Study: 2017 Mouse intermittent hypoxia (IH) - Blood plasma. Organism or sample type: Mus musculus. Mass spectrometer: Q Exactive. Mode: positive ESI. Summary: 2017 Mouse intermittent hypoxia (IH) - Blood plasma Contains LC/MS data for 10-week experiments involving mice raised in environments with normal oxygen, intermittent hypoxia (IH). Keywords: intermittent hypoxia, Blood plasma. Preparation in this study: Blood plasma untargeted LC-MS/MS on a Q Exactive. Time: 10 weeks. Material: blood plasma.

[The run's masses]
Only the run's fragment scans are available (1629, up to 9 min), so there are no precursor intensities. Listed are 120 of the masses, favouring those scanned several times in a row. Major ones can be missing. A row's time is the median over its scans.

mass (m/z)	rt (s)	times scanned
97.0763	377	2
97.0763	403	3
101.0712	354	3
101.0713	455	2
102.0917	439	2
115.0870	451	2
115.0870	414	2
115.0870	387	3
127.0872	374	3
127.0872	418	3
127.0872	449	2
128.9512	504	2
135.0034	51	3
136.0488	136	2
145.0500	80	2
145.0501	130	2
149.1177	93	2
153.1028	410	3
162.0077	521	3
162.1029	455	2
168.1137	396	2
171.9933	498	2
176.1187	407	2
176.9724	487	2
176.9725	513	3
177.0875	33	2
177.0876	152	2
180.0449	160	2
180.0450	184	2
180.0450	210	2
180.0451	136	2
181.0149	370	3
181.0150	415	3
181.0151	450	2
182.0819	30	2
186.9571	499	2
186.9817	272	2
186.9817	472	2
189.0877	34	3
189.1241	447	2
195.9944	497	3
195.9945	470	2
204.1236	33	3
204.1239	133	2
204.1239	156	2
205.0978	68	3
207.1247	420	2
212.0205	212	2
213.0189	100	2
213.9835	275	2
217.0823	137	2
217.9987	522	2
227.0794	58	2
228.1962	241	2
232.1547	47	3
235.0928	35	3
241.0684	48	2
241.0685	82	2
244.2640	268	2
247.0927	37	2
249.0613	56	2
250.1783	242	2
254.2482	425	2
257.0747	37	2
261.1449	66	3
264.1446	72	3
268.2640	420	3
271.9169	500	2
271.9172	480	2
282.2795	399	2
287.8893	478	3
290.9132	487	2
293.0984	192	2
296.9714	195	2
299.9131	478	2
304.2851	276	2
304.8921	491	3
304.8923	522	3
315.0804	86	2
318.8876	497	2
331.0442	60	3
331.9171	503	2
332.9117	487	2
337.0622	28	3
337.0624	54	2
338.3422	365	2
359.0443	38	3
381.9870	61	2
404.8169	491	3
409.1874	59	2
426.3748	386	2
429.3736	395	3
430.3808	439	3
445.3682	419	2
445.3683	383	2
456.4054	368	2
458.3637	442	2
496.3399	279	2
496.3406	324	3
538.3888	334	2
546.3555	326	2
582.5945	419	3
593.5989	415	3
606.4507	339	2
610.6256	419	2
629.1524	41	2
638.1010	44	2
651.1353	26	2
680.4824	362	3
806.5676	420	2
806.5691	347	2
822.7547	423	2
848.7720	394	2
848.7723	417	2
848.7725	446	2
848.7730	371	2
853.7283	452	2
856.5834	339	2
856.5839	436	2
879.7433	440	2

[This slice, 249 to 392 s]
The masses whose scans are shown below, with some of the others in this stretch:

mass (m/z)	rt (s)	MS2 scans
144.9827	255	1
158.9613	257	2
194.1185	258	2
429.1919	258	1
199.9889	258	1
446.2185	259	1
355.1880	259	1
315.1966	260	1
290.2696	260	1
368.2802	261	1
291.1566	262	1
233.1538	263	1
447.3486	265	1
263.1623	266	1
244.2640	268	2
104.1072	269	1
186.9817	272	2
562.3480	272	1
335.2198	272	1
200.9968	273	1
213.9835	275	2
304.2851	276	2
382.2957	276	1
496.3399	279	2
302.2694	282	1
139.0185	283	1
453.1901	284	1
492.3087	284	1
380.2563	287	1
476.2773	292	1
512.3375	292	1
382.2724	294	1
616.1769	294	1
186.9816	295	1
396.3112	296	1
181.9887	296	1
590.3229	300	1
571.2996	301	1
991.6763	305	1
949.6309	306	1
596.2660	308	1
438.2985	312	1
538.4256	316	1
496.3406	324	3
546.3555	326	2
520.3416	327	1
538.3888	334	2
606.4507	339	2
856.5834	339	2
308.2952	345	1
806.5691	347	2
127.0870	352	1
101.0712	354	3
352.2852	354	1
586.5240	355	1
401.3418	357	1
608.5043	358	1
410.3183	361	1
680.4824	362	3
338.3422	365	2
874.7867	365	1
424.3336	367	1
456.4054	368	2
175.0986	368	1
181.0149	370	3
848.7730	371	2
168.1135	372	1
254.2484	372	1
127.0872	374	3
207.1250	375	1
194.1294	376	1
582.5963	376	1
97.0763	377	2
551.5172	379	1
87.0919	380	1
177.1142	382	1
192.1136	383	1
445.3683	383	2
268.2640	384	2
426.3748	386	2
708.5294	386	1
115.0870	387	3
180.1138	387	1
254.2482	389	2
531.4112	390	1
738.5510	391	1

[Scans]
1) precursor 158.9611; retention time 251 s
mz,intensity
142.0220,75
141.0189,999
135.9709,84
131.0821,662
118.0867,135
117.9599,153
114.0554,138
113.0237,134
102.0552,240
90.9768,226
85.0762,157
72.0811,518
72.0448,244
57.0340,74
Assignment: No confident formula. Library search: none.

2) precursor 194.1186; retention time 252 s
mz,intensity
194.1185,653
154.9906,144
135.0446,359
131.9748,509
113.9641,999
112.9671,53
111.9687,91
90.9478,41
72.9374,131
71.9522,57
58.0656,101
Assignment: Tentative composition C11H16NO2+. The call may need more than this one scan. Much of the strong signal is not assigned to this ion.

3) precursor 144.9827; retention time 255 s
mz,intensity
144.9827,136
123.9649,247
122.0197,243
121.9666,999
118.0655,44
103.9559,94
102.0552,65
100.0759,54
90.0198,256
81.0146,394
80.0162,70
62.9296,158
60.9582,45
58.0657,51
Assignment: No confident formula. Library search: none.

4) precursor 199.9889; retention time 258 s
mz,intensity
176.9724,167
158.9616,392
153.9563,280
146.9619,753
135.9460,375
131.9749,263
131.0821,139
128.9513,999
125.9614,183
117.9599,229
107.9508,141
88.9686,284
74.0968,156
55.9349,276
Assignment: Likely inorganic or metal-containing ion. Estimated probability 0.80.

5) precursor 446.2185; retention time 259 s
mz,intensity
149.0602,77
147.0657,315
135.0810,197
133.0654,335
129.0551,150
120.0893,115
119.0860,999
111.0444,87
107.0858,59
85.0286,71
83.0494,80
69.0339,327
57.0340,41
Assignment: Tentative composition C24H32NO7+. Another ion of the same compound would help confirm this. Estimated probability 0.87.
Annotated peaks: m/z 57.0340 C3H5O+; m/z 69.0339 C4H5O+; m/z 83.0494 C5H7O+; m/z 85.0286 C4H5O2+; m/z 107.0858 C8H11+; m/z 111.0444 C6H7O2+; m/z 119.0860 C9H11+; m/z 129.0551 C6H9O3+; m/z 133.0654 C9H9O+; m/z 135.0810 C9H11O+; m/z 147.0657 C6H11O4+; m/z 149.0602 C9H9O2+

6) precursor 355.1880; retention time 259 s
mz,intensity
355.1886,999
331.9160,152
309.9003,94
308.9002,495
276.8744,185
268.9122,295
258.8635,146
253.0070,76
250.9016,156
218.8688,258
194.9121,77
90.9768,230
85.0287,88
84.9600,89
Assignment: Tentative composition C20H28NaO4+. This scan alone may not settle the call. Much of the strong signal is not assigned to this ion.

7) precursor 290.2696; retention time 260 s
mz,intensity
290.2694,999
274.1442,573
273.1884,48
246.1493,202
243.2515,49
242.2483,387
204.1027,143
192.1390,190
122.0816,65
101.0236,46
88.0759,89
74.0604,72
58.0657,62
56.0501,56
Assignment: Tentative composition C16H36NO3+.

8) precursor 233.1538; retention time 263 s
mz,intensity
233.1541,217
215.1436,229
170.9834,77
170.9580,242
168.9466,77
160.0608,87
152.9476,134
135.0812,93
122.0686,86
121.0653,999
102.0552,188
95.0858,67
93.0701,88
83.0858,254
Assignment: Tentative composition C15H21O2+. The call may need more than this one scan. Estimated probability 0.80.
Annotated peaks: m/z 83.0858 C6H11+; m/z 93.0701 C7H9+; m/z 95.0858 C7H11+; m/z 121.0653 C8H9O+; m/z 135.0812 C9H11O+ (C6H10O lost); m/z 215.1436 C15H19O+ (H2O lost); m/z 233.1541 C15H21O2+ precursor

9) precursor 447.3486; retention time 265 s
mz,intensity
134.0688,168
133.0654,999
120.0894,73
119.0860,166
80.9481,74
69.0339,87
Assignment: Small ions: 119.0860 C9H11+, 69.0339 C4H5O+. Candidate ion formulas, none certain: C28H47O4+ 0.38. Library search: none.

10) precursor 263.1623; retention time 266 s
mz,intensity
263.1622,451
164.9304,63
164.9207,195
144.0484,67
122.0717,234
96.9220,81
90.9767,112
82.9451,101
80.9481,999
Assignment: Composition C14H24NaO3+; not identified further. Another ion of the same compound would help confirm this. Much of the strong signal is not assigned to this ion.

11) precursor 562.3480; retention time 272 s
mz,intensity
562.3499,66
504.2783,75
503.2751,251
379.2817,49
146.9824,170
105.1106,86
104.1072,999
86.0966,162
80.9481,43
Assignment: A weak lead: LPC 18:0;O, C26H54NO8P, [M+Na]+. Estimated probability 0.88.
Annotated peaks: m/z 86.0966 C5H12N+; m/z 104.1072 C5H14NO+; m/z 146.9824 C2H5NaO4P+; m/z 379.2817 C21H40NaO4+; m/z 503.2751 C23H45NaO8P+ (C3H9N lost); m/z 562.3499 C26H54NNaO8P+ precursor

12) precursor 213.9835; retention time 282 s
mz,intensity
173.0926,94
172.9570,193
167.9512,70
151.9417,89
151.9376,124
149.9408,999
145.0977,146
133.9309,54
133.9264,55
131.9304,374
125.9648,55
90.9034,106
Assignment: Likely inorganic or metal-containing ion. Estimated probability 0.80.

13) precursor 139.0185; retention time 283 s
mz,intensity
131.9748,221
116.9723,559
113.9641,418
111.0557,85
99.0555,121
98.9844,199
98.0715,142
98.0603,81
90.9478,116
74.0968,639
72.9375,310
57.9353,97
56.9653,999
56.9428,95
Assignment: No confident formula. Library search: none.

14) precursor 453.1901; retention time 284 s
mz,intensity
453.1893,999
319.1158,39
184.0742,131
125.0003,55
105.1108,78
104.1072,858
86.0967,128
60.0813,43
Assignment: Candidate ion formulas, none certain: C22H30KN4O4+ 0.80. The first would be C22H30N4O4 as [M+K]+. Under C22H30KN4O4+: peaks explained: 319.1158 C13H20KN4O3+, 125.0003 C4H6KO2+, 104.1072 C5H14NO+, 86.0967 C5H12N+, 60.0813 C3H10N+. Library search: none.

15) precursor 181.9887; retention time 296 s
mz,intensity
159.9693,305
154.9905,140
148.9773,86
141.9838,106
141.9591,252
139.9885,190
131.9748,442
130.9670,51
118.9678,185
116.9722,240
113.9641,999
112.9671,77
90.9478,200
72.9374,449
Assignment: Likely inorganic or metal-containing ion. Estimated probability 0.80.

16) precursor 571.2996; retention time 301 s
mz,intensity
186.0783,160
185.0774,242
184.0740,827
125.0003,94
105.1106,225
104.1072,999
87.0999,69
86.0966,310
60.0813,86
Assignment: Tentative composition C24H48N2O11P+. Estimated probability 0.63.
Annotated peaks: m/z 60.0813 C3H10N+; m/z 86.0966 C5H12N+; m/z 104.1072 C5H14NO+; m/z 125.0003 C2H6O4P+; m/z 184.0740 C5H15NO4P+

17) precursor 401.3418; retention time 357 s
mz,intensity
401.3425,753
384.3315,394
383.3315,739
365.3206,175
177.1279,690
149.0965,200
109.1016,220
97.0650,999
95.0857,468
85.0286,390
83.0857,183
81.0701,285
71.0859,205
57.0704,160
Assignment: Tentative: 7-alpha-hydroxy-4-cholesten-3-one (C27H44O2, [M+H]+), CC(C)CCCC(C)C1CCC2C3C(O)CC4=CC(=O)CCC4(C)C3CCC12C, or a close isomer. Ambiguous: 7alpha-Hydroxy-4-cholesten-3-one (CC(C)CCCC(C)C1CCC2C3C(O)C=C4CC(=O)CCC4(C)C3CCC12C) fits too.
Annotated peaks: m/z 71.0859 C5H11+; m/z 81.0701 C6H9+; m/z 83.0857 C6H11+; m/z 95.0857 C7H11+; m/z 97.0650 C6H9O+; m/z 109.1016 C8H13+; m/z 149.0965 C10H13O+; m/z 177.1279 C12H17O+; m/z 365.3206 C27H41+ (2 H2O lost); m/z 383.3315 C27H43O+ (H2O lost); m/z 401.3425 C27H45O2+ precursor

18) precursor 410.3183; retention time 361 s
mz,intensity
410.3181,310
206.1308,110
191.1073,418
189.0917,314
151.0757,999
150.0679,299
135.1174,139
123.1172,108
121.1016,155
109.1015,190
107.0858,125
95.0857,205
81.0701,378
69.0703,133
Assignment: The ion is best explained as C28H42O2+.
Annotated peaks: m/z 69.0703 C5H9+; m/z 81.0701 C6H9+; m/z 95.0857 C7H11+; m/z 107.0858 C8H11+; m/z 109.1015 C8H13+; m/z 121.1016 C9H13+; m/z 123.1172 C9H15+; m/z 135.1174 C10H15+; m/z 150.0679 C9H10O2+•; m/z 151.0757 C9H11O2+; m/z 189.0917 C12H13O2+; m/z 191.1073 C12H15O2+; m/z 206.1308 C13H18O2+•; m/z 410.3181 C28H42O2+ precursor

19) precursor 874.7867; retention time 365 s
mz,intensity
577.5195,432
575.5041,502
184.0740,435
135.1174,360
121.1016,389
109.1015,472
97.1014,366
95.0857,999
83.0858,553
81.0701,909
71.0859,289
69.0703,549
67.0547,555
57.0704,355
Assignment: The ion is best explained as C55H104NO6+.
Annotated peaks: m/z 57.0704 C4H9+; m/z 67.0547 C5H7+; m/z 69.0703 C5H9+; m/z 71.0859 C5H11+; m/z 81.0701 C6H9+; m/z 83.0858 C6H11+; m/z 95.0857 C7H11+; m/z 97.1014 C7H13+; m/z 109.1015 C8H13+; m/z 121.1016 C9H13+; m/z 135.1174 C10H15+; m/z 575.5041 C37H67O4+; m/z 577.5195 C37H69O4+

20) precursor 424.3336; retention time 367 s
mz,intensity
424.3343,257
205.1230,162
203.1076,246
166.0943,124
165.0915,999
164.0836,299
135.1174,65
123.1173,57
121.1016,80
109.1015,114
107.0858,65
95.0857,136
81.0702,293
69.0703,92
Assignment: Precursor ion composition C29H44O2+; no structure assigned.
Annotated peaks: m/z 69.0703 C5H9+; m/z 81.0702 C6H9+; m/z 95.0857 C7H11+; m/z 107.0858 C8H11+; m/z 109.1015 C8H13+; m/z 121.1016 C9H13+; m/z 123.1173 C9H15+; m/z 135.1174 C10H15+; m/z 164.0836 C10H12O2+•; m/z 165.0915 C10H13O2+; m/z 203.1076 C13H15O2+; m/z 205.1230 C13H17O2+; m/z 424.3343 C29H44O2+ precursor

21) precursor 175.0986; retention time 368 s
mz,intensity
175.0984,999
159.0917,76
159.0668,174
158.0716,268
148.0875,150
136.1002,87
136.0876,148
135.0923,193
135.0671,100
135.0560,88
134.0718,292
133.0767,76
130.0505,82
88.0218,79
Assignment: Tentative composition C9H11N4+. Estimated probability 0.89.
Annotated peaks: m/z 133.0767 C8H9N2+ (CH2N2 lost); m/z 134.0718 C7H8N3+ (C2H3N lost); m/z 135.0671 C6H7N4+ (C3H4 lost); m/z 135.0923 C8H11N2+ (CN2 lost); m/z 136.0876 C7H10N3+ (C2HN lost); m/z 148.0875 C8H10N3+ (HCN lost); m/z 158.0716 C9H8N3+ (NH3 lost); m/z 159.0668 C8H7N4+ (CH4 lost); m/z 175.0984 C9H11N4+ precursor

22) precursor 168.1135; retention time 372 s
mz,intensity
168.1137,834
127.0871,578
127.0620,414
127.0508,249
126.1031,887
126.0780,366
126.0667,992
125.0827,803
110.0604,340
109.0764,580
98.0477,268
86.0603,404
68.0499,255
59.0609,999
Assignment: Composition C8H14N3O+; not identified further. Estimated probability 0.96.
Annotated peaks: m/z 59.0609 C2H7N2+; m/z 68.0499 C4H6N+; m/z 86.0603 C4H8NO+ (C4H6N2 lost); m/z 109.0764 C6H9N2+ (C2H5NO lost); m/z 110.0604 C6H8NO+ (C2H6N2 lost); m/z 126.0667 C5H8N3O+ (C3H6 lost); m/z 126.1031 C6H12N3+ (C2H2O lost); m/z 127.0871 C6H11N2O+ (C2H3N lost); m/z 168.1137 C8H14N3O+ precursor

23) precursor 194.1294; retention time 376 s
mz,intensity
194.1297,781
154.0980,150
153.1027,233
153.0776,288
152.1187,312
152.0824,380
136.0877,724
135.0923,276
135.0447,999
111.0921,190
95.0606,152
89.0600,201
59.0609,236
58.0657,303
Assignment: Tentative composition C10H16N3O+. Estimated probability 0.52.
Annotated peaks: m/z 58.0657 C3H8N+; m/z 59.0609 C2H7N2+; m/z 95.0606 C5H7N2+ (C5H9NO lost); m/z 111.0921 C6H11N2+ (C4H5NO lost); m/z 135.0923 C8H11N2+ (C2H5NO lost); m/z 136.0877 C7H10N3+ (C3H6O lost); m/z 152.0824 C7H10N3O+ (C3H6 lost); m/z 152.1187 C8H14N3+ (C2H2O lost); m/z 153.1027 C8H13N2O+ (C2H3N lost); m/z 154.0980 C7H12N3O+ (C3H4 lost); m/z 194.1297 C10H16N3O+ precursor

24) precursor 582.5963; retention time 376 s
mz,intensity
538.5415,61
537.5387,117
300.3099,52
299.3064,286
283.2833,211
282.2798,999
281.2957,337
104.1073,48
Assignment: [M+NH4]+ of C36H72N2O2; probably N-[2-(hexadecanoylamino)ethyl]octadecanamide, CCCCCCCCCCCCCCCCCC(=O)NCCNC(=O)CCCCCCCCCCCCCCC or a near isomer. Estimated probability 0.71.
Annotated peaks: m/z 104.1073 C5H14NO+; m/z 281.2957 C18H37N2+; m/z 282.2798 C18H36NO+; m/z 299.3064 C18H39N2O+; m/z 537.5387 C34H69N2O2+ (C2H7N lost)

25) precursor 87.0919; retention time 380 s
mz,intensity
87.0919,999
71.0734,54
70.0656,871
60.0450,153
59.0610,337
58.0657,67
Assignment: Likely formula C4H10N2 ([M+H]+, ion C4H11N2+). Estimated probability 0.88.
Ranked candidates for C4H10N2 [M+H]+: Piperazine, C1CNCCN1: 28%; 2-methylazetidin-2-amine, CC1(N)CCN1: 5%; pyrrolidin-3-amine, NC1CCNC1: 4%; none of these: 63%
Annotated peaks: m/z 58.0657 C3H8N+ (CH3N lost); m/z 59.0610 C2H7N2+ (C2H4 lost); m/z 70.0656 C4H8N+ (NH3 lost); m/z 87.0919 C4H11N2+ precursor

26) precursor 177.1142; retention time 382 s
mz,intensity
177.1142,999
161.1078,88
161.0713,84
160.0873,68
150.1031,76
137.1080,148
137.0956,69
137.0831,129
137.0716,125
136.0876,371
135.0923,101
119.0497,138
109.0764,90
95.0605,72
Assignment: Composition C9H13N4+; not identified further. Estimated probability 0.93.
Annotated peaks: m/z 95.0605 C5H7N2+ (C4H6N2 lost); m/z 109.0764 C6H9N2+ (C3H4N2 lost); m/z 135.0923 C8H11N2+ (CH2N2 lost); m/z 136.0876 C7H10N3+ (C2H3N lost); m/z 137.0831 C6H9N4+ (C3H4 lost); m/z 137.0956 C7H11N3+•; m/z 137.1080 C8H13N2+ (CN2 lost); m/z 150.1031 C8H12N3+ (HCN lost); m/z 160.0873 C9H10N3+ (NH3 lost); m/z 177.1142 C9H13N4+ precursor

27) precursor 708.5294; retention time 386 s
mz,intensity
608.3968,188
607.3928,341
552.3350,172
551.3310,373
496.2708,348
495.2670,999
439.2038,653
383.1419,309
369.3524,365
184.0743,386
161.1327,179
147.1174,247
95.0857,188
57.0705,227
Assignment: Small ions: 161.1327 C12H17+, 147.1174 C11H15+, 95.0857 C7H11+, 57.0705 C4H9+. Candidate ion formulas, none certain: C37H74NO11+ 0.19. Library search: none.

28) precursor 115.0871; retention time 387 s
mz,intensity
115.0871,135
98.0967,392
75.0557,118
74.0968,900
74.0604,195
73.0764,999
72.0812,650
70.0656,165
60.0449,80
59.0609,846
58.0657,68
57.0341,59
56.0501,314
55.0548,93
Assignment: Likely formula C5H10N2O ([M+H]+, ion C5H11N2O+). Estimated probability 0.97.
Annotated peaks: m/z 55.0548 C4H7+ (CH4N2O lost); m/z 56.0501 C3H6N+ (C2H5NO lost); m/z 57.0341 C3H5O+ (C2H6N2 lost); m/z 58.0657 C3H8N+ (C2H3NO lost); m/z 59.0609 C2H7N2+ (C3H4O lost); m/z 60.0449 C2H6NO+ (C3H5N lost); m/z 70.0656 C4H8N+ (CH3NO lost); m/z 72.0812 C4H10N+ (HNCO lost); m/z 73.0764 C3H9N2+ (C2H2O lost); m/z 74.0604 C3H8NO+ (C2H3N lost); m/z 75.0557 C2H7N2O+ (C3H4 lost); m/z 115.0871 C5H11N2O+ precursor

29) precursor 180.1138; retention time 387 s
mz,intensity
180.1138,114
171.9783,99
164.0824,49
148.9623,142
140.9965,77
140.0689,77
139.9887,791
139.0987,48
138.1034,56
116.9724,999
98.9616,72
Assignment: Tentative composition C9H14N3O+. Another ion of the same compound would help confirm this. Much of the strong signal is not assigned to this ion.

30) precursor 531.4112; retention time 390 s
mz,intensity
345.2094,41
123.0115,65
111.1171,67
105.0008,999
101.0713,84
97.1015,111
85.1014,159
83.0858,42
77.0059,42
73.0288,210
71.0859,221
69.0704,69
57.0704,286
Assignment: [M+H]+ of C30H58O5S; probably CCCCCCCCCCCCOC(=O)CCSCCC(=O)OCCCCCCC(O)CCCCC or a near isomer. Estimated probability 0.87.
Annotated peaks: m/z 57.0704 C4H9+; m/z 69.0704 C5H9+; m/z 71.0859 C5H11+; m/z 73.0288 C3H5O2+; m/z 77.0059 C2H5OS+; m/z 83.0858 C6H11+; m/z 85.1014 C6H13+; m/z 97.1015 C7H13+; m/z 105.0008 C3H5O2S+; m/z 111.1171 C8H15+; m/z 123.0115 C3H7O3S+; m/z 345.2094 C18H33O4S+

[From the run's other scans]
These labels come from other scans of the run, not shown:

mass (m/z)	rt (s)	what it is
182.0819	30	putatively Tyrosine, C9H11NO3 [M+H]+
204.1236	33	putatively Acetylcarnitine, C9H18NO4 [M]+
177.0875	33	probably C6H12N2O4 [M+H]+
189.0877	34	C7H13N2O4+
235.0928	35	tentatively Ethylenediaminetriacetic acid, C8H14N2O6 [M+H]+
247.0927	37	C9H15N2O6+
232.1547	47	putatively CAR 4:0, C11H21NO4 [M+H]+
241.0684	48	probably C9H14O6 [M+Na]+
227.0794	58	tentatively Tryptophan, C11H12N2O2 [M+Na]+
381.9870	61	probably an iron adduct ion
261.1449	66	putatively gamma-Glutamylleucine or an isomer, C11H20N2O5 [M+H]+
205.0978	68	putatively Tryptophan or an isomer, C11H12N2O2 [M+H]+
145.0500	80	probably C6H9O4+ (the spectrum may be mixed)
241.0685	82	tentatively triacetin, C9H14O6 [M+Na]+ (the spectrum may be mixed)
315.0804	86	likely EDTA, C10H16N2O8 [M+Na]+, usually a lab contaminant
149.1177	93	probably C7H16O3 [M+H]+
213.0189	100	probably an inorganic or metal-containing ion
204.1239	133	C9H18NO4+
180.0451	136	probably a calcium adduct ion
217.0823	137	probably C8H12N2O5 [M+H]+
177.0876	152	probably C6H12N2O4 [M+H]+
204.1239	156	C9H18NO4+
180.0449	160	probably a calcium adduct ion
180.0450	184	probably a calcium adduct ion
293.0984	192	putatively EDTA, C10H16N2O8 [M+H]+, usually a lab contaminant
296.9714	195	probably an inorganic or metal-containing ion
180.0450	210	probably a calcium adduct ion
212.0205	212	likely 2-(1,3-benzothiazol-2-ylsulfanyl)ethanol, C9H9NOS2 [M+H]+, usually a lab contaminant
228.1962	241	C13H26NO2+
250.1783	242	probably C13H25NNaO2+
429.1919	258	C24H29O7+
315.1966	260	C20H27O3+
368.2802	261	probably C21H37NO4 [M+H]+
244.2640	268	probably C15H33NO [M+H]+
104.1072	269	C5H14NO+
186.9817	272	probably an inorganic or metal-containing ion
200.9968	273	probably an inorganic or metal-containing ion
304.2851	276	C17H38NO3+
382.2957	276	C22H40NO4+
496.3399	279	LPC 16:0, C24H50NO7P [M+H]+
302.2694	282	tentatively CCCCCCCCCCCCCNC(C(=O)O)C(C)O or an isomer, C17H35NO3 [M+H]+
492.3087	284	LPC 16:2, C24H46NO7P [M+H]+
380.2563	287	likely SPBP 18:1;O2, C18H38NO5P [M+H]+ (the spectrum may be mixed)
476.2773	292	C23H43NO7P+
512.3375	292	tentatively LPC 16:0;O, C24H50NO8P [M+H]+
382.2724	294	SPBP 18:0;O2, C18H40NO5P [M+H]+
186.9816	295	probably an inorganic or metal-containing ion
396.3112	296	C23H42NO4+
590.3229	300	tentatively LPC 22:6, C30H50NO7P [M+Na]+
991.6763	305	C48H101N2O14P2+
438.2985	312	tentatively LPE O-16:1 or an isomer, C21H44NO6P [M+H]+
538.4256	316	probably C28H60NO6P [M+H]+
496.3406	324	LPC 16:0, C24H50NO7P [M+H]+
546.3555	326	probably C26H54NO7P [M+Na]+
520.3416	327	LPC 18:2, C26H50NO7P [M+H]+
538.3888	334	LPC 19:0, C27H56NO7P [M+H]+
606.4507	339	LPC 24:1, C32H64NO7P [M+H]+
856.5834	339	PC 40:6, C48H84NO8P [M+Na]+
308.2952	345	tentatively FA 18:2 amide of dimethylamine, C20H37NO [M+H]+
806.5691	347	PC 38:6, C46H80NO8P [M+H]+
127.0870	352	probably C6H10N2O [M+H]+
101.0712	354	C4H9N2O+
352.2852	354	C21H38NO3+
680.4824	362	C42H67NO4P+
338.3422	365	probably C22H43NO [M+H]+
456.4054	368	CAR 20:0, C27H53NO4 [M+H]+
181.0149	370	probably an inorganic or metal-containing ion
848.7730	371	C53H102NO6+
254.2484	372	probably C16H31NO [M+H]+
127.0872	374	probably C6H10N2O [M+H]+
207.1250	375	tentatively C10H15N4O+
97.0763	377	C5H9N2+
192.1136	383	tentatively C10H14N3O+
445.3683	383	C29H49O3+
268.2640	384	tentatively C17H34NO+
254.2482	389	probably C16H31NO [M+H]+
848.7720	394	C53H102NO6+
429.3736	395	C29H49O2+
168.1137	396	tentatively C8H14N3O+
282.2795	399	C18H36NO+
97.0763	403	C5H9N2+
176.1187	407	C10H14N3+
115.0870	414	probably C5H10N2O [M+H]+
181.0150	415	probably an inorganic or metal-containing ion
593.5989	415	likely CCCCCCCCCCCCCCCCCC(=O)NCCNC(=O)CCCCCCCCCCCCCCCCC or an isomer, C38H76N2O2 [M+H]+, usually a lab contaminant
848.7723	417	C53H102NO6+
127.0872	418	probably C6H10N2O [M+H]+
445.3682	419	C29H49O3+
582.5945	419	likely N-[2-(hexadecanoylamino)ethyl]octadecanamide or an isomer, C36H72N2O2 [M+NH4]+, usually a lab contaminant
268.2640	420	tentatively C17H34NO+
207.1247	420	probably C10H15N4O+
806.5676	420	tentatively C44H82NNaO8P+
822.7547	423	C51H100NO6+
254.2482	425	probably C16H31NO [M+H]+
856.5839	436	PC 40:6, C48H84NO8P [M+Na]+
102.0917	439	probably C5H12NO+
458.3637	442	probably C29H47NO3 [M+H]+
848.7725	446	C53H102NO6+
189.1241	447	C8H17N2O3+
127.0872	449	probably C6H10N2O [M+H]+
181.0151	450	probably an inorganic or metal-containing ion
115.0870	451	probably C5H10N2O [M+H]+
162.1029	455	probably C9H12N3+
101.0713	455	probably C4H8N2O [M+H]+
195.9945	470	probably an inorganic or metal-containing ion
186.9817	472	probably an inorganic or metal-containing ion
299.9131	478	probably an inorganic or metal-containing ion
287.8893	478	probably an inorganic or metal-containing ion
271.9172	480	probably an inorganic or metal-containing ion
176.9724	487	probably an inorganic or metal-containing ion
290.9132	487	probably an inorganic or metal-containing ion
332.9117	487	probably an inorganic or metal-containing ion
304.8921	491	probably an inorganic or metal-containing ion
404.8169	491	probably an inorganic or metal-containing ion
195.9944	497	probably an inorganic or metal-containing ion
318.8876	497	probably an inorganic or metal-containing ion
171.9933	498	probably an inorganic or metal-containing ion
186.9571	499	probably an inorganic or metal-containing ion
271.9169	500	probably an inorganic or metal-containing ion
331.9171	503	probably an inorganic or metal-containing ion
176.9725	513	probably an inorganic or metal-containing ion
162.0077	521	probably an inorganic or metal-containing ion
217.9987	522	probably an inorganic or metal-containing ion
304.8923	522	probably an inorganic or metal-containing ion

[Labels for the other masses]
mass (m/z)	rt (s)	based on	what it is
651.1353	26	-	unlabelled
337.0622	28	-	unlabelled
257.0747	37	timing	probably [M+Na]+ of the molecule that gives 235.0928 (tentatively Ethylenediaminetriacetic acid)
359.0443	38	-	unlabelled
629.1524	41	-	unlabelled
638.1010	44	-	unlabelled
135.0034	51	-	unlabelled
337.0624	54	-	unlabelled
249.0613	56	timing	probably [M+2Na-H]+ of the molecule that gives 227.0794 (tentatively Tryptophan)
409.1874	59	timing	probably [2M+H]+ of the molecule that gives 227.0794 (tentatively Tryptophan)
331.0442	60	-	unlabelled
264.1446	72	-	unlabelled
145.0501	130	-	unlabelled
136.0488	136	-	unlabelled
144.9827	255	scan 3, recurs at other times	unlabelled (perhaps background, or a peak's tail)
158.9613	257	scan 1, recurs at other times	unlabelled (perhaps background, or a peak's tail)
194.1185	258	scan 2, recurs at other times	tentatively C11H16NO2+ (the spectrum may be mixed) (perhaps background, or a peak's tail)
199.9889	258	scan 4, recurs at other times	probably an inorganic or metal-containing ion (perhaps background, or a peak's tail)
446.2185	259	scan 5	tentatively C24H32NO7+
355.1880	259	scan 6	tentatively C20H28NaO4+ (the spectrum may be mixed)
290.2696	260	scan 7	tentatively C16H36NO3+
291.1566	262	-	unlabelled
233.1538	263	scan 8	tentatively C15H21O2+
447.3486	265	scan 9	unlabelled
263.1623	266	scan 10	probably C14H24NaO3+ (the spectrum may be mixed)
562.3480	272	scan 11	tentatively LPC 18:0;O, C26H54NO8P [M+Na]+
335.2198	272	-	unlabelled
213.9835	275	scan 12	probably an inorganic or metal-containing ion
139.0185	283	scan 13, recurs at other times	unlabelled (perhaps background, or a peak's tail)
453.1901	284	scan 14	unlabelled
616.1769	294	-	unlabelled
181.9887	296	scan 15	probably an inorganic or metal-containing ion
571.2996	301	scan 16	tentatively C24H48N2O11P+
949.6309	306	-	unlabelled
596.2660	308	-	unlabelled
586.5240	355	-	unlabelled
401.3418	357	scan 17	tentatively 7-alpha-hydroxy-4-cholesten-3-one or an isomer, C27H44O2 [M+H]+
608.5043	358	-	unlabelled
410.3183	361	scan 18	C28H42O2+
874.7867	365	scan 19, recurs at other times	C55H104NO6+ (perhaps background, or a peak's tail)
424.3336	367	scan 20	C29H44O2+
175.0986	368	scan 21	tentatively C9H11N4+
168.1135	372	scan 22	C8H14N3O+
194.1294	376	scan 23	tentatively C10H16N3O+
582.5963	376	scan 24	likely N-[2-(hexadecanoylamino)ethyl]octadecanamide or an isomer, C36H72N2O2 [M+NH4]+, usually a lab contaminant
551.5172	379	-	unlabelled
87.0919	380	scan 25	probably C4H10N2 [M+H]+
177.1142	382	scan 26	C9H13N4+
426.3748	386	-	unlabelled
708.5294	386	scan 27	unlabelled
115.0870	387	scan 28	probably C5H10N2O [M+H]+
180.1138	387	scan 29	tentatively C9H14N3O+ (the spectrum may be mixed)
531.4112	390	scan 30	likely CCCCCCCCCCCCOC(=O)CCSCCC(=O)OCCCCCCC(O)CCCCC or an isomer, C30H58O5S [M+H]+, usually a lab contaminant
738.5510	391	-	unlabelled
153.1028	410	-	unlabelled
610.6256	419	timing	probably [M+NH4]+ of the molecule that gives 593.5989 (C38H76N2O2), usually a lab contaminant
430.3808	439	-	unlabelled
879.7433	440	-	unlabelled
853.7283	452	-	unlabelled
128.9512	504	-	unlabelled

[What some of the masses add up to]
- At 35 s, 2 masses probably come from one molecule, tentatively Ethylenediaminetriacetic acid (C8H14N2O6): 235.0928 [M+H]+ and 257.0747 [M+Na]+.
- At 58 s, 3 masses probably come from one molecule, tentatively Tryptophan (C11H12N2O2): 227.0794 [M+Na]+, 249.0613 [M+2Na-H]+ and 409.1874 [2M+H]+.
- At 415 s, 2 masses probably come from one molecule, likely CCCCCCCCCCCCCCCCCC(=O)NCCNC(=O)CCCCCCCCCCCCCCCCC or an isomer (C38H76N2O2), usually a lab contaminant: 593.5989 [M+H]+ and 610.6256 [M+NH4]+.